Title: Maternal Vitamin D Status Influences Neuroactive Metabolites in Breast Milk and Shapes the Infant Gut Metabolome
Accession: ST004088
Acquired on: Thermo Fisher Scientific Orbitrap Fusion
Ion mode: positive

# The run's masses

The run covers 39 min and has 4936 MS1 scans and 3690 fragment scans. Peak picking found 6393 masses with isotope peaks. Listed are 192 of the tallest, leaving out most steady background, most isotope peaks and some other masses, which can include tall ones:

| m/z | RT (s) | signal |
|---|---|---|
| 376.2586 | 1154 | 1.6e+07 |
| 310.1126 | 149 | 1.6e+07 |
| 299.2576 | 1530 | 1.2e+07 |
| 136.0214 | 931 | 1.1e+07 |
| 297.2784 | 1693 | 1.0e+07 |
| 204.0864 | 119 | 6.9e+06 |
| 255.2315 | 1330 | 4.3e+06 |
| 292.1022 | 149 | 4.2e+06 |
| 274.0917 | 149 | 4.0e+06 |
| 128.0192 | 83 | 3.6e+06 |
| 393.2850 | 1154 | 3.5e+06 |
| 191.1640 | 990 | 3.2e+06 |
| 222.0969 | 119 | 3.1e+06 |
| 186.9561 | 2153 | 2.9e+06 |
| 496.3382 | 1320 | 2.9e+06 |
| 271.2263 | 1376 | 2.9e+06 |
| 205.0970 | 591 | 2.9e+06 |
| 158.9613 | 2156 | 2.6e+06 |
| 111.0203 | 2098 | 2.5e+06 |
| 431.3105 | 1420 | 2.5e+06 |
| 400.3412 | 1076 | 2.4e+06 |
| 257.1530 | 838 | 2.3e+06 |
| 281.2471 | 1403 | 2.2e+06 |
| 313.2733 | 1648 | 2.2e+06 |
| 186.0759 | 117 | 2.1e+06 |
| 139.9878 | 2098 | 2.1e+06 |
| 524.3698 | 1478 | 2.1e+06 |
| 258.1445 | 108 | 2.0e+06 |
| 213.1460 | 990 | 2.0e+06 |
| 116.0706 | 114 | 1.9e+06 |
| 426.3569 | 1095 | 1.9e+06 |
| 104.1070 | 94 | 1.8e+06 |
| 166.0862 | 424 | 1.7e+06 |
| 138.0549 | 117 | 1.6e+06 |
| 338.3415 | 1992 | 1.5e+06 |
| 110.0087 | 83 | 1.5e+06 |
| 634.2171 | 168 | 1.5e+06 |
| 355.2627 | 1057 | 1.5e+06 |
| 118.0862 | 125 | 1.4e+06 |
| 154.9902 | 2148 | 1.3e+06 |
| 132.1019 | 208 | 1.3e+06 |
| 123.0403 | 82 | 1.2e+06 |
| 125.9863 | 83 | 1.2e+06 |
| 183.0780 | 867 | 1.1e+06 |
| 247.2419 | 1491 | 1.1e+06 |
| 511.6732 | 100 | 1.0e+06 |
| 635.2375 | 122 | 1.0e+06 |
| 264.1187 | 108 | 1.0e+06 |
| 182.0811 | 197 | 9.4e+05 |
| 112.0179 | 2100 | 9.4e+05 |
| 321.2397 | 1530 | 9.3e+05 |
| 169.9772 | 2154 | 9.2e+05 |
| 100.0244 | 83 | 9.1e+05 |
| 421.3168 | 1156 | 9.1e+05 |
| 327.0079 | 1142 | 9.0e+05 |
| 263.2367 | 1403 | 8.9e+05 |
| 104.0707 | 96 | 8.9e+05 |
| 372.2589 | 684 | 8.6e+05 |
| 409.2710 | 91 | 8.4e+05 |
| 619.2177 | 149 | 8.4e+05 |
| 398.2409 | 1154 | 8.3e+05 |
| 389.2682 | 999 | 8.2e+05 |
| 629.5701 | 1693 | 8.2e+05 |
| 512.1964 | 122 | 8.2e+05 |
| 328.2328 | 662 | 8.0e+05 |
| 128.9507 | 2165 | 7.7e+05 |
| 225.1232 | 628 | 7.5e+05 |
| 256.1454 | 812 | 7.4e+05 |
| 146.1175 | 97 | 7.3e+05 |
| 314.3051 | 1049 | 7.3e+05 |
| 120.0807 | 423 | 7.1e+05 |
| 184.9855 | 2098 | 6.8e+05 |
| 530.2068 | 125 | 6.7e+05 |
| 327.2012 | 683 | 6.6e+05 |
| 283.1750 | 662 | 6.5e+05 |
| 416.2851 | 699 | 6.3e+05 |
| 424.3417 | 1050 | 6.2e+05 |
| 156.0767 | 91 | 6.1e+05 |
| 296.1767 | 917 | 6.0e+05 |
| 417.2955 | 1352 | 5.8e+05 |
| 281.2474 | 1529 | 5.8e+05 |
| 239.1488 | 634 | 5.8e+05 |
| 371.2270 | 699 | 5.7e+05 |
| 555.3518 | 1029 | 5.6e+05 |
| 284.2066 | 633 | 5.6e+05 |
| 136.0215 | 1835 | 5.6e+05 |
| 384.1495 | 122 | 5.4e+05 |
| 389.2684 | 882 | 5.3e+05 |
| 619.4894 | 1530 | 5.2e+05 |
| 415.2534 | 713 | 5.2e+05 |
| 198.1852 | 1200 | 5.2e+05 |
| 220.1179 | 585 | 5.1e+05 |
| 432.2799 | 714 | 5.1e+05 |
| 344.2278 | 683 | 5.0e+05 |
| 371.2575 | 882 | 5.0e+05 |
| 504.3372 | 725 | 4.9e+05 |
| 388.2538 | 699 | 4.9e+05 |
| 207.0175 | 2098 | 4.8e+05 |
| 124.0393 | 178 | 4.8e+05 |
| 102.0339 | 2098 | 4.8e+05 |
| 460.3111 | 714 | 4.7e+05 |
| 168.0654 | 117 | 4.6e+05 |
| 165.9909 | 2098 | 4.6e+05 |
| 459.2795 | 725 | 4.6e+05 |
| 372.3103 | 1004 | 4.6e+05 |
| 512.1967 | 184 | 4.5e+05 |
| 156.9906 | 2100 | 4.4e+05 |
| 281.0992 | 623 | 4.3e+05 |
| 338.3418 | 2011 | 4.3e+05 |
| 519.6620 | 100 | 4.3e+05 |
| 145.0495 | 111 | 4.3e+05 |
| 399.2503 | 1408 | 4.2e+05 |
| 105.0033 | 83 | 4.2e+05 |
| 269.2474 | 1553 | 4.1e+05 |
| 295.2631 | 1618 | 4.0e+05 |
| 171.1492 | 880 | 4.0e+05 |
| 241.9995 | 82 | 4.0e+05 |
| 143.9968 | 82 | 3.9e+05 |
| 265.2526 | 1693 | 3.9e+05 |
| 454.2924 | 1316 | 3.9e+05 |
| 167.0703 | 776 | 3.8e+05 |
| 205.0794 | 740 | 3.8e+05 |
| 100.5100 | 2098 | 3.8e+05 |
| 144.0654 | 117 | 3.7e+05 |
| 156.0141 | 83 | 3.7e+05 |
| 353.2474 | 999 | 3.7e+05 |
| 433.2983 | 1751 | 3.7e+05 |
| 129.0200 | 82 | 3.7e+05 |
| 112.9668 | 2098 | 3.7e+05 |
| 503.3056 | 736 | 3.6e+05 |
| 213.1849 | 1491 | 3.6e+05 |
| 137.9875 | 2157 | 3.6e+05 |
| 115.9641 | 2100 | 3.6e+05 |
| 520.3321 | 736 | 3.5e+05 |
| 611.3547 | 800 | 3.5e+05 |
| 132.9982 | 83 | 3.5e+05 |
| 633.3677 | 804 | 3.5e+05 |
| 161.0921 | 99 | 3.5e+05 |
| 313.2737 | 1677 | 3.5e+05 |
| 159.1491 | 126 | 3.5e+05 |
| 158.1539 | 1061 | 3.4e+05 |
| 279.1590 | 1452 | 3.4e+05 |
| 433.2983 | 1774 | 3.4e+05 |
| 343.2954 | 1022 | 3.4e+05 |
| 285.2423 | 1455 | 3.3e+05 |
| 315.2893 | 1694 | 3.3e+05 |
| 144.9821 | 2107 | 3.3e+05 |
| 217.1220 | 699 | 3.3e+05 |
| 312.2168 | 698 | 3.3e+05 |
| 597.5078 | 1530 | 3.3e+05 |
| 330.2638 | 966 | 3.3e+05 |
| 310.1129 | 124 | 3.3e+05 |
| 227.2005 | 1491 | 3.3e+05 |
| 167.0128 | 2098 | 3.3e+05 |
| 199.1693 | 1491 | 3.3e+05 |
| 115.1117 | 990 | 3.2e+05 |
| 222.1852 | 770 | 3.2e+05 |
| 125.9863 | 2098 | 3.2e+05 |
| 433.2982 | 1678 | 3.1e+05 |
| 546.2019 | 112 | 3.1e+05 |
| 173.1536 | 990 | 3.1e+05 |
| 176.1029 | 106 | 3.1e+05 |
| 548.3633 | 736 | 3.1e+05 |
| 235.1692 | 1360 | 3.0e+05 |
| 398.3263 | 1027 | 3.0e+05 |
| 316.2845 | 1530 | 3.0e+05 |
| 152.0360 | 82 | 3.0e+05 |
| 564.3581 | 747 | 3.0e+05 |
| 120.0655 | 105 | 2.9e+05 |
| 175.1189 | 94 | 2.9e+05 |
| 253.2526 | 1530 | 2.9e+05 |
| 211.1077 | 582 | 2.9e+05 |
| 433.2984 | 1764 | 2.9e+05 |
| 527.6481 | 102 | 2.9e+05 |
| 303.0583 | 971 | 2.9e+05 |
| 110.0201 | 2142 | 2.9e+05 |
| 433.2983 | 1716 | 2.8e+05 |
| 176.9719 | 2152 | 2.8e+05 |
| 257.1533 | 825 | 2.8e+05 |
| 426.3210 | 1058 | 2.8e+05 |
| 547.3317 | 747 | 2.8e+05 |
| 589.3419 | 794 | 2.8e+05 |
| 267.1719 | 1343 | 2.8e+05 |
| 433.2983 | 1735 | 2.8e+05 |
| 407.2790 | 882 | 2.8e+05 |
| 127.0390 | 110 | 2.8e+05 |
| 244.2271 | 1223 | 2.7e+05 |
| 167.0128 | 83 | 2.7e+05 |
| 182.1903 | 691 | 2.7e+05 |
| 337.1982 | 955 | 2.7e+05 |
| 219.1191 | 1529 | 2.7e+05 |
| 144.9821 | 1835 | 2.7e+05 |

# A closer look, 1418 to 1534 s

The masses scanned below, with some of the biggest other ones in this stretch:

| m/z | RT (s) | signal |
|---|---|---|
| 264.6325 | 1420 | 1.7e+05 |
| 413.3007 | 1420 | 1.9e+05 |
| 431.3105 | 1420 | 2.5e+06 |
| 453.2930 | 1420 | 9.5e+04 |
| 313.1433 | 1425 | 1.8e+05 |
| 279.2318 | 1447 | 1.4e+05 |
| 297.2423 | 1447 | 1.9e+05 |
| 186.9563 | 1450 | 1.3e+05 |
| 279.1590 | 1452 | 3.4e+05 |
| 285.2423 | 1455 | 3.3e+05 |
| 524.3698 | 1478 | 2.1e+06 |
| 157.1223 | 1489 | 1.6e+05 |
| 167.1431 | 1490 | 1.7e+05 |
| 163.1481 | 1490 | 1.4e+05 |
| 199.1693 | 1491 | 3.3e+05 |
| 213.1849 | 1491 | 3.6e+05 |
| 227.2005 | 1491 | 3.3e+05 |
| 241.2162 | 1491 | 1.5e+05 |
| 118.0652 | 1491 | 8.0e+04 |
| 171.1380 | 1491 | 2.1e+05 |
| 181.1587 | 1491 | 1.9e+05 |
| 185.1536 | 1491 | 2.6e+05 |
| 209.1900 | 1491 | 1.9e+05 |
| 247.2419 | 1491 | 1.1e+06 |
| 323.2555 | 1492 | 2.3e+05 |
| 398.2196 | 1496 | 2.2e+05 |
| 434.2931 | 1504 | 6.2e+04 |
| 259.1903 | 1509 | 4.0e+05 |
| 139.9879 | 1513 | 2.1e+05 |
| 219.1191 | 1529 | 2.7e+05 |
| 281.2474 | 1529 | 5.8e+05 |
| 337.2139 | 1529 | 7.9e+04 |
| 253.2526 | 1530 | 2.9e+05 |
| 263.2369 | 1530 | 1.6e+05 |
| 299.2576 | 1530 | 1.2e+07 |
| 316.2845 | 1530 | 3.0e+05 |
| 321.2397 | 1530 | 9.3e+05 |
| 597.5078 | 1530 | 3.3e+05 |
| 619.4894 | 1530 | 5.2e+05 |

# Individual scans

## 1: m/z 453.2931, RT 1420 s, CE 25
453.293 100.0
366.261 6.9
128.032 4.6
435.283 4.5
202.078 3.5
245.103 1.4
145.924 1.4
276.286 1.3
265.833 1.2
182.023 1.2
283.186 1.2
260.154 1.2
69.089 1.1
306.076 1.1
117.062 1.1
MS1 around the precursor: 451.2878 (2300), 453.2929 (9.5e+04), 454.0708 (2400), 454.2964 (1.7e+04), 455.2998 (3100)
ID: C22H42N2NaO6+; most likely C22H42N2O6 as [M+Na]+. No structure assigned. Estimated probability 0.93. Likely class: Carboxylic acids and derivatives. Another ion of the same compound would help confirm this.
Annotated peaks: m/z 128.032 C3H7NNaO3+; m/z 245.103 C11H17O6+; m/z 283.186 C11H27N2O6+; m/z 366.261 C19H37NNaO4+ loss of C3H5NO2; m/z 435.283 C22H40N2NaO5+ loss of H2O; m/z 453.293 precursor

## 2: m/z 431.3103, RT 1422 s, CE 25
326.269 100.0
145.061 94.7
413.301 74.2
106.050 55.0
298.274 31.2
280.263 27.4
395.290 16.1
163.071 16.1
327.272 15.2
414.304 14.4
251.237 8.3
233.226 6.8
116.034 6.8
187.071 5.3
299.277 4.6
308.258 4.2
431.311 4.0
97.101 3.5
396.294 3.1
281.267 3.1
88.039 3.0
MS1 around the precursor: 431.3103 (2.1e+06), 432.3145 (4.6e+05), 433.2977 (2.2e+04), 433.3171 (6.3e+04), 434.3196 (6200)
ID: Comes out with scan 1, and the two masses fit one molecule, C22H42N2O6, as [M+Na]+ there and [M+H]+ here. That would make the ion C22H43N2O6+.
Annotated peaks: m/z 106.050 C3H8NO3+; m/z 116.034 C4H6NO3+; m/z 145.061 C5H9N2O3+; m/z 163.071 C5H11N2O4+; m/z 187.071 C7H11N2O4+; m/z 233.226 C17H29+; m/z 251.237 C17H31O+; m/z 280.263 C18H34NO+; m/z 298.274 C18H36NO2+; m/z 308.258 C19H34NO2+; m/z 326.269 C19H36NO3+; m/z 395.290 C22H39N2O4+ loss of 2 H2O; m/z 413.301 C22H41N2O5+ loss of H2O; m/z 431.311 precursor
Possible structures for C22H42N2O6 [M+H]+ (probability): 46% N-3-hydroxy-13-methyl-hexadecanoyl glycyl-serine, CC(C)CCCCCCCCCCCC(O)CC(=O)NCC(=O)NC(CO)C(=O)O; 4% CCCCCCCCCCCCCCC(O)CC(=O)NCC(=O)NC(CO)C(=O)O (in silico); 50% none of these

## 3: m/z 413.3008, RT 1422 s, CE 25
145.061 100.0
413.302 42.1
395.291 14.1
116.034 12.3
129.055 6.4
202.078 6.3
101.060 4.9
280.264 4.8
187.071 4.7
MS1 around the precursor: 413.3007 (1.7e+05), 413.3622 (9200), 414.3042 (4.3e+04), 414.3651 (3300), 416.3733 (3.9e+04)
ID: The ion is C22H41N2O5+. Estimated probability 0.98. Likely class: Carboxylic acids and derivatives. Another ion of the same compound would help confirm this.
Annotated peaks: m/z 101.060 C5H9O2+; m/z 116.034 C4H6NO3+; m/z 129.055 C6H9O3+; m/z 145.061 C5H9N2O3+; m/z 187.071 C7H11N2O4+; m/z 280.264 C18H34NO+; m/z 395.291 C22H39N2O4+ loss of H2O; m/z 413.302 precursor

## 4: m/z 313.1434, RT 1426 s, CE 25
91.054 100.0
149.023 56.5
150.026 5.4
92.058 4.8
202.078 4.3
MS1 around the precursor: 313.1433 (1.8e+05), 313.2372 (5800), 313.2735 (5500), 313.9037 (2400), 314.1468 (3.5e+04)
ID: Benzyl butyl phthalate, CCCCOC(=O)c1ccccc1C(=O)OCc1ccccc1 or a close isomer (C19H20O4, [M+H]+). Estimated probability 0.98. Likely class: Benzene and substituted derivatives.
Annotated peaks: m/z 91.054 C7H7+; m/z 149.023 C8H5O3+
Possible structures for C19H20O4 [M+H]+ (probability): 48% Benzyl butyl phthalate, CCCCOC(=O)c1ccccc1C(=O)OCc1ccccc1; 52% none of these

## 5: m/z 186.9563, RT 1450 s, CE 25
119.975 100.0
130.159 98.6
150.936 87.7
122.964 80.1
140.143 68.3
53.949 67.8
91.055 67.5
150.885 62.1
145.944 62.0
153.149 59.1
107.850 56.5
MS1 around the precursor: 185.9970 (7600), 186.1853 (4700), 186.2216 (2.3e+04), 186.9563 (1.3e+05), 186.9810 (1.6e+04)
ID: Reads as inorganic or metal-containing ion. Estimated probability 0.65.

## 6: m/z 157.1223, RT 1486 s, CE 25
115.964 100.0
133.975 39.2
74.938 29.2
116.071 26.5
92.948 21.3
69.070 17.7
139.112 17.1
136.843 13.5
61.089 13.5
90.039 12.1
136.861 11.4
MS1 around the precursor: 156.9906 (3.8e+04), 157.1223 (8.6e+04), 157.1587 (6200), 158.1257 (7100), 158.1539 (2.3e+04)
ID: Ion formula probably C9H17O2+. This spectrum alone may not be enough to confirm it. Some main peaks are unassigned, so the spectrum may be mixed.

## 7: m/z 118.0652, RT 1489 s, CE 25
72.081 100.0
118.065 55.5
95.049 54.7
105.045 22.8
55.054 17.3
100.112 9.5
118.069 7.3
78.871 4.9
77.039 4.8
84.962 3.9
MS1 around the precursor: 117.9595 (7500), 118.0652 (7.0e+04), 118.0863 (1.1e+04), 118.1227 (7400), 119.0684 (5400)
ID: Ion formula probably C8H8N+. This spectrum alone may not be enough to confirm it. Some main peaks are unassigned, so the spectrum may be mixed.

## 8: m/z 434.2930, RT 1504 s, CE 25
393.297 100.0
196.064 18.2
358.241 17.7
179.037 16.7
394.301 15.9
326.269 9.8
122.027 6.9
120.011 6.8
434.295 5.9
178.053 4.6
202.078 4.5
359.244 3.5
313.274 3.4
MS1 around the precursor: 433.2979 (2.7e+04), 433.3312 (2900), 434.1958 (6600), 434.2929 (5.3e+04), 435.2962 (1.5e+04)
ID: The ion is C22H44NO5S+. A better scan would help confirm this. Some main peaks are unassigned, so the spectrum may be mixed.

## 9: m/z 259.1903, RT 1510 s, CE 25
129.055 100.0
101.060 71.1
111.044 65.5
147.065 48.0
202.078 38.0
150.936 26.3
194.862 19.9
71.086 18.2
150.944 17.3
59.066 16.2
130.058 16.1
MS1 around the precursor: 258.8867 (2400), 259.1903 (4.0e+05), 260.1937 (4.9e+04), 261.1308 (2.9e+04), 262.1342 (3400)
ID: [M+H]+ of C14H26O4; probably Mono(2-ethylhexyl) adipate, CCCCC(CC)COC(=O)CCCCC(=O)O or a near isomer. Estimated probability 0.78. Likely class: Fatty Acyls.
Annotated peaks: m/z 71.086 C5H11+; m/z 101.060 C5H9O2+; m/z 111.044 C6H7O2+; m/z 129.055 C6H9O3+; m/z 147.065 C6H11O4+
Possible structures for C14H26O4 [M+H]+ (probability): 19% Mono(2-ethylhexyl) adipate, CCCCC(CC)COC(=O)CCCCC(=O)O; 4% Diisobutyl adipate, CC(C)COC(=O)CCCCC(=O)OCC(C)C; 77% none of these

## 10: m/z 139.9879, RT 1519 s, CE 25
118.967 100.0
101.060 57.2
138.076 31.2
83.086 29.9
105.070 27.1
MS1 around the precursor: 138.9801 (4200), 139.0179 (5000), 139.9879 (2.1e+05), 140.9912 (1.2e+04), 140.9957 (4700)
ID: Reads as inorganic or metal-containing ion. A better scan would help confirm this. Estimated probability 0.78.

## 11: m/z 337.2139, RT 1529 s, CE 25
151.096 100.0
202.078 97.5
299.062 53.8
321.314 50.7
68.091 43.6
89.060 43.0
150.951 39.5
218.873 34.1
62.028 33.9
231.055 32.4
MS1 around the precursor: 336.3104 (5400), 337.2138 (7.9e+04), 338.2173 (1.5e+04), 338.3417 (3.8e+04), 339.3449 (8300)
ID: The ion is C18H34KO3+. Another ion of the same compound would help confirm this. Some main peaks are unassigned, so the spectrum may be mixed.

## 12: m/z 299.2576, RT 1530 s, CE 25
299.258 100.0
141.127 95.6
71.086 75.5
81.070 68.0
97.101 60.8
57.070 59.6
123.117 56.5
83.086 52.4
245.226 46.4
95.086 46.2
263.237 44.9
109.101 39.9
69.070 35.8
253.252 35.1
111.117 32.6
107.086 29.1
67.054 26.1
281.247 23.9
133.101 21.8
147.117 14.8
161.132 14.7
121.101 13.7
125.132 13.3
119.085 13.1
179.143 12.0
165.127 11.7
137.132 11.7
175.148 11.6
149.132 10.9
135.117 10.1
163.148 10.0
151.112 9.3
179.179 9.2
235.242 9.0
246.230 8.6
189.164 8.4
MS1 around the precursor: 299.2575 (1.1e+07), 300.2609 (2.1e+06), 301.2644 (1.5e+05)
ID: Appears at about the same time as scan 11, and together they fit one molecule, C18H34O3, as [M+K]+ there and [M+H]+ here. The ion is then C18H35O3+.
Annotated peaks: m/z 57.070 C4H9+; m/z 67.054 C5H7+; m/z 69.070 C5H9+; m/z 71.086 C5H11+; m/z 81.070 C6H9+; m/z 83.086 C6H11+; m/z 95.086 C7H11+; m/z 97.101 C7H13+; m/z 107.086 C8H11+; m/z 109.101 C8H13+; m/z 111.117 C8H15+; m/z 119.085 C9H11+; m/z 121.101 C9H13+; m/z 123.117 C9H15+; m/z 125.132 C9H17+; m/z 133.101 C10H13+; m/z 135.117 C10H15+; m/z 137.132 C10H17+; m/z 141.127 C9H17O+; m/z 147.117 C11H15+; m/z 149.132 C11H17+; m/z 151.112 C10H15O+; m/z 161.132 C12H17+; m/z 163.148 C12H19+; m/z 179.179 C13H23+; m/z 235.242 C17H31+ loss of CH2O2 + H2O; m/z 245.226 C18H29+ loss of 3 H2O; m/z 253.252 C17H33O+ loss of CH2O2; m/z 263.237 C18H31O+ loss of 2 H2O; m/z 281.247 C18H33O2+ loss of H2O; m/z 299.258 precursor

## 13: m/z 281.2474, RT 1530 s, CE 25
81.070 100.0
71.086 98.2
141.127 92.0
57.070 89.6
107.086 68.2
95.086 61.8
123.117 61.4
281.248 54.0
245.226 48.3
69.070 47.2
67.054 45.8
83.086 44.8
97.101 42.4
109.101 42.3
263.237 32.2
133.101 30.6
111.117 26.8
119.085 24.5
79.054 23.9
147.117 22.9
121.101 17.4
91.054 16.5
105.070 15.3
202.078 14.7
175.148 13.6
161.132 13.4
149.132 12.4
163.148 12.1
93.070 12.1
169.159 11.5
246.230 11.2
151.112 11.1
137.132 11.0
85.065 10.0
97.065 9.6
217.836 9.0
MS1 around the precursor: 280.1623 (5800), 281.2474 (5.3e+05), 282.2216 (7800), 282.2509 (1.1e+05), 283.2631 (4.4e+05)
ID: The ion is C18H33O2+. Estimated probability 1.00. Likely class: Fatty Acyls.
Annotated peaks: m/z 57.070 C4H9+; m/z 67.054 C5H7+; m/z 69.070 C5H9+; m/z 71.086 C5H11+; m/z 79.054 C6H7+; m/z 81.070 C6H9+; m/z 83.086 C6H11+; m/z 85.065 C5H9O+; m/z 91.054 C7H7+; m/z 93.070 C7H9+; m/z 95.086 C7H11+; m/z 97.065 C6H9O+; m/z 97.101 C7H13+; m/z 105.070 C8H9+; m/z 107.086 C8H11+; m/z 109.101 C8H13+; m/z 111.117 C8H15+; m/z 119.085 C9H11+; m/z 121.101 C9H13+; m/z 123.117 C9H15+; m/z 133.101 C10H13+; m/z 137.132 C10H17+; m/z 141.127 C9H17O+; m/z 147.117 C11H15+; m/z 149.132 C11H17+; m/z 151.112 C10H15O+; m/z 163.148 C12H19+; m/z 169.159 C11H21O+; m/z 245.226 C18H29+ loss of 2 H2O; m/z 263.237 C18H31O+ loss of H2O; m/z 281.248 precursor

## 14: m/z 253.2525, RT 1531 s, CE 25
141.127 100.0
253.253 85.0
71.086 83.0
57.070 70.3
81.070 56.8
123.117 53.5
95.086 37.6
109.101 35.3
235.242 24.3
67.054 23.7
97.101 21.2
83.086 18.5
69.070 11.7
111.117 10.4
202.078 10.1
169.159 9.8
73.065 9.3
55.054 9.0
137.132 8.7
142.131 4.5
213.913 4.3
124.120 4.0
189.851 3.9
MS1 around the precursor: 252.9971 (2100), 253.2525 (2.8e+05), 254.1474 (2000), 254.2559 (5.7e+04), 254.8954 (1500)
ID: The ion is C17H33O+. Estimated probability 1.00. Likely class: Fatty Acyls.
Annotated peaks: m/z 55.054 C4H7+; m/z 57.070 C4H9+; m/z 67.054 C5H7+; m/z 69.070 C5H9+; m/z 71.086 C5H11+; m/z 73.065 C4H9O+; m/z 81.070 C6H9+; m/z 83.086 C6H11+; m/z 95.086 C7H11+; m/z 97.101 C7H13+; m/z 109.101 C8H13+; m/z 111.117 C8H15+; m/z 123.117 C9H15+; m/z 137.132 C10H17+; m/z 141.127 C9H17O+; m/z 169.159 C11H21O+ loss of C6H12; m/z 235.242 C17H31+ loss of H2O; m/z 253.253 precursor

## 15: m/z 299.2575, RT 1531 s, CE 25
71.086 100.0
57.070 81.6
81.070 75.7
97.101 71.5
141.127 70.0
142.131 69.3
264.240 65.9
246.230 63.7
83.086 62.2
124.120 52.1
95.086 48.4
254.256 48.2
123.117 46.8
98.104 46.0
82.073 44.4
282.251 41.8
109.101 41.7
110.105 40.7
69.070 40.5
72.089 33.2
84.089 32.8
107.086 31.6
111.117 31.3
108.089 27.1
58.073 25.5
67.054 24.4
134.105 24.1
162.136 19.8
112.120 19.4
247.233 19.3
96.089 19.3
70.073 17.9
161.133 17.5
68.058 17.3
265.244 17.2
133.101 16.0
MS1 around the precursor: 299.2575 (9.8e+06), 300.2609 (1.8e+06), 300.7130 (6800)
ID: Elutes with scan 11, and the two masses fit one molecule, C18H34O3, as [M+K]+ there and [M+H]+ here. That would make the ion C18H35O3+.

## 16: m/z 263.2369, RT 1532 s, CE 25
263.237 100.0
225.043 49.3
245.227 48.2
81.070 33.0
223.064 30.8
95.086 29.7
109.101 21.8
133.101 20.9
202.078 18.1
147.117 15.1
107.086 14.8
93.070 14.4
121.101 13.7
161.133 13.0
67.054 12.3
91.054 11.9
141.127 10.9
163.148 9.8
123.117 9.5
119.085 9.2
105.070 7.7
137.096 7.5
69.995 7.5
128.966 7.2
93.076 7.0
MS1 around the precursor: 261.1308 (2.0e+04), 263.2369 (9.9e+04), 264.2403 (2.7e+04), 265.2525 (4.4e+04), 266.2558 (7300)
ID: Comes out with scan 13, which has this ion among its fragments, so it may be a piece broken off in the ion source. Going by this scan only: The ion is C18H31O+. Estimated probability 1.00.
Annotated peaks: m/z 67.054 C5H7+; m/z 81.070 C6H9+; m/z 91.054 C7H7+; m/z 93.070 C7H9+; m/z 95.086 C7H11+; m/z 105.070 C8H9+; m/z 107.086 C8H11+; m/z 109.101 C8H13+; m/z 119.085 C9H11+; m/z 121.101 C9H13+; m/z 123.117 C9H15+; m/z 133.101 C10H13+; m/z 137.096 C9H13O+; m/z 141.127 C9H17O+; m/z 147.117 C11H15+; m/z 161.133 C12H17+; m/z 163.148 C12H19+; m/z 245.227 C18H29+ loss of H2O; m/z 263.237 precursor

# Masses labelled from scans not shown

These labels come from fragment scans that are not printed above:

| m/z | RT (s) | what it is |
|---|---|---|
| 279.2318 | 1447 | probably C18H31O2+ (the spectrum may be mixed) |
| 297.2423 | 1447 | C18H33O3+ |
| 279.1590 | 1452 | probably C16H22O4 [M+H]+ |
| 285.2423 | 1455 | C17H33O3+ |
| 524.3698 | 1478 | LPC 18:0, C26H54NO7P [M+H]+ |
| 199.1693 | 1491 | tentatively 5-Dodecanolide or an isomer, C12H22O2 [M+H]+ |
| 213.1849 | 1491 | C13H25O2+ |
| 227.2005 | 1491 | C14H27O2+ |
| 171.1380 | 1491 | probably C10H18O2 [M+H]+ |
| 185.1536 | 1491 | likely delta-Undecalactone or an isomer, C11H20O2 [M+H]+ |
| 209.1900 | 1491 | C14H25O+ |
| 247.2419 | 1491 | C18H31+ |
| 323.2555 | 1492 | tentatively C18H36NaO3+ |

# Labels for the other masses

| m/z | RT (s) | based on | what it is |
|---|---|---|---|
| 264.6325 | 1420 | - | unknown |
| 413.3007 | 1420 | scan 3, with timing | probably [M+H-H2O]+ of the molecule that gives 431.3105 (C22H42N2O6) |
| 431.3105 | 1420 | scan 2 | probably C22H42N2O6 [M+H]+ |
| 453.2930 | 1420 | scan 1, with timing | probably [M+Na]+ of the molecule that gives 431.3105 (C22H42N2O6) |
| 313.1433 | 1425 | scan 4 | Benzyl butyl phthalate or an isomer, C19H20O4 [M+H]+, usually a lab contaminant |
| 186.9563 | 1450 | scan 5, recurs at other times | probably an inorganic or metal-containing ion (perhaps background, or a peak's tail) |
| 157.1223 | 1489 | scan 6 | tentatively C9H17O2+ (the spectrum may be mixed) |
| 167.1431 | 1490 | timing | probably [M+H-H2O]+ of the molecule that gives 185.1536 (likely delta-Undecalactone or an isomer) |
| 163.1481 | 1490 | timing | probably [M+H-2H2O]+ of the molecule that gives 199.1693 (tentatively 5-Dodecanolide or an isomer) |
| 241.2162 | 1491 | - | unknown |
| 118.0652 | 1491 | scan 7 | tentatively C8H8N+ (the spectrum may be mixed) |
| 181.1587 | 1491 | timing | probably [M+H-H2O]+ of the molecule that gives 199.1693 (tentatively 5-Dodecanolide or an isomer) |
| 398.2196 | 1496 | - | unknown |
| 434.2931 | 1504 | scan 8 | probably C22H44NO5S+ (the spectrum may be mixed) |
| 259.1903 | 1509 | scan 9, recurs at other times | likely Mono(2-ethylhexyl) adipate or an isomer, C14H26O4 [M+H]+, usually a lab contaminant (perhaps background, or a peak's tail) |
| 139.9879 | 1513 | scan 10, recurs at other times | probably an inorganic or metal-containing ion (perhaps background, or a peak's tail) |
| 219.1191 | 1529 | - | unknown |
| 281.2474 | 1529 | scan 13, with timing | probably [M+H-H2O]+ of the molecule that gives 299.2576 (C18H34O3) |
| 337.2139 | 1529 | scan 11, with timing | probably [M+K]+ of the molecule that gives 299.2576 (C18H34O3) |
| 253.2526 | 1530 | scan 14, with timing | C17H33O+, probably an in-source fragment of the molecule that gives 299.2576 (C18H34O3) |
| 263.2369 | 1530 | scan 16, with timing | probably [M+H-2H2O]+ of the molecule that gives 299.2576 (C18H34O3) |
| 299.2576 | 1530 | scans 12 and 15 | C18H35O3+, which with 321.2397, 316.2845, 337.2139, 281.2474, 263.2369, 597.5078, 619.4894 and 253.2526 fits [M+H]+ of C18H34O3 |
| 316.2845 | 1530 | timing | probably [M+NH4]+ of the molecule that gives 299.2576 (C18H34O3) |
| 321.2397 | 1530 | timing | probably [M+Na]+ of the molecule that gives 299.2576 (C18H34O3) |
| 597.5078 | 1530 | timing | probably [2M+H]+ of the molecule that gives 299.2576 (C18H34O3) |
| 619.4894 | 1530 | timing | probably [2M+Na]+ of the molecule that gives 299.2576 (C18H34O3) |

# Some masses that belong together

- At 1420 s, 3 masses probably come from one molecule, C22H42N2O6: 431.3105 [M+H]+, 453.2930 [M+Na]+ and 413.3007 [M+H-H2O]+.
- At 1491 s, 3 masses probably come from one molecule, tentatively 5-Dodecanolide or an isomer (C12H22O2): 199.1693 [M+H]+, 181.1587 [M+H-H2O]+ and 163.1481 [M+H-2H2O]+.
- At 1491 s, 2 masses probably come from one molecule, likely delta-Undecalactone or an isomer (C11H20O2): 185.1536 [M+H]+ and 167.1431 [M+H-H2O]+.
- At 1530 s, 9 masses probably come from one molecule, C18H34O3: 299.2576 [M+H]+, 321.2397 [M+Na]+, 316.2845 [M+NH4]+, 337.2139 [M+K]+, 281.2474 [M+H-H2O]+, 263.2369 [M+H-2H2O]+, 597.5078 [2M+H]+, 619.4894 [2M+Na]+ and 253.2526 fragment.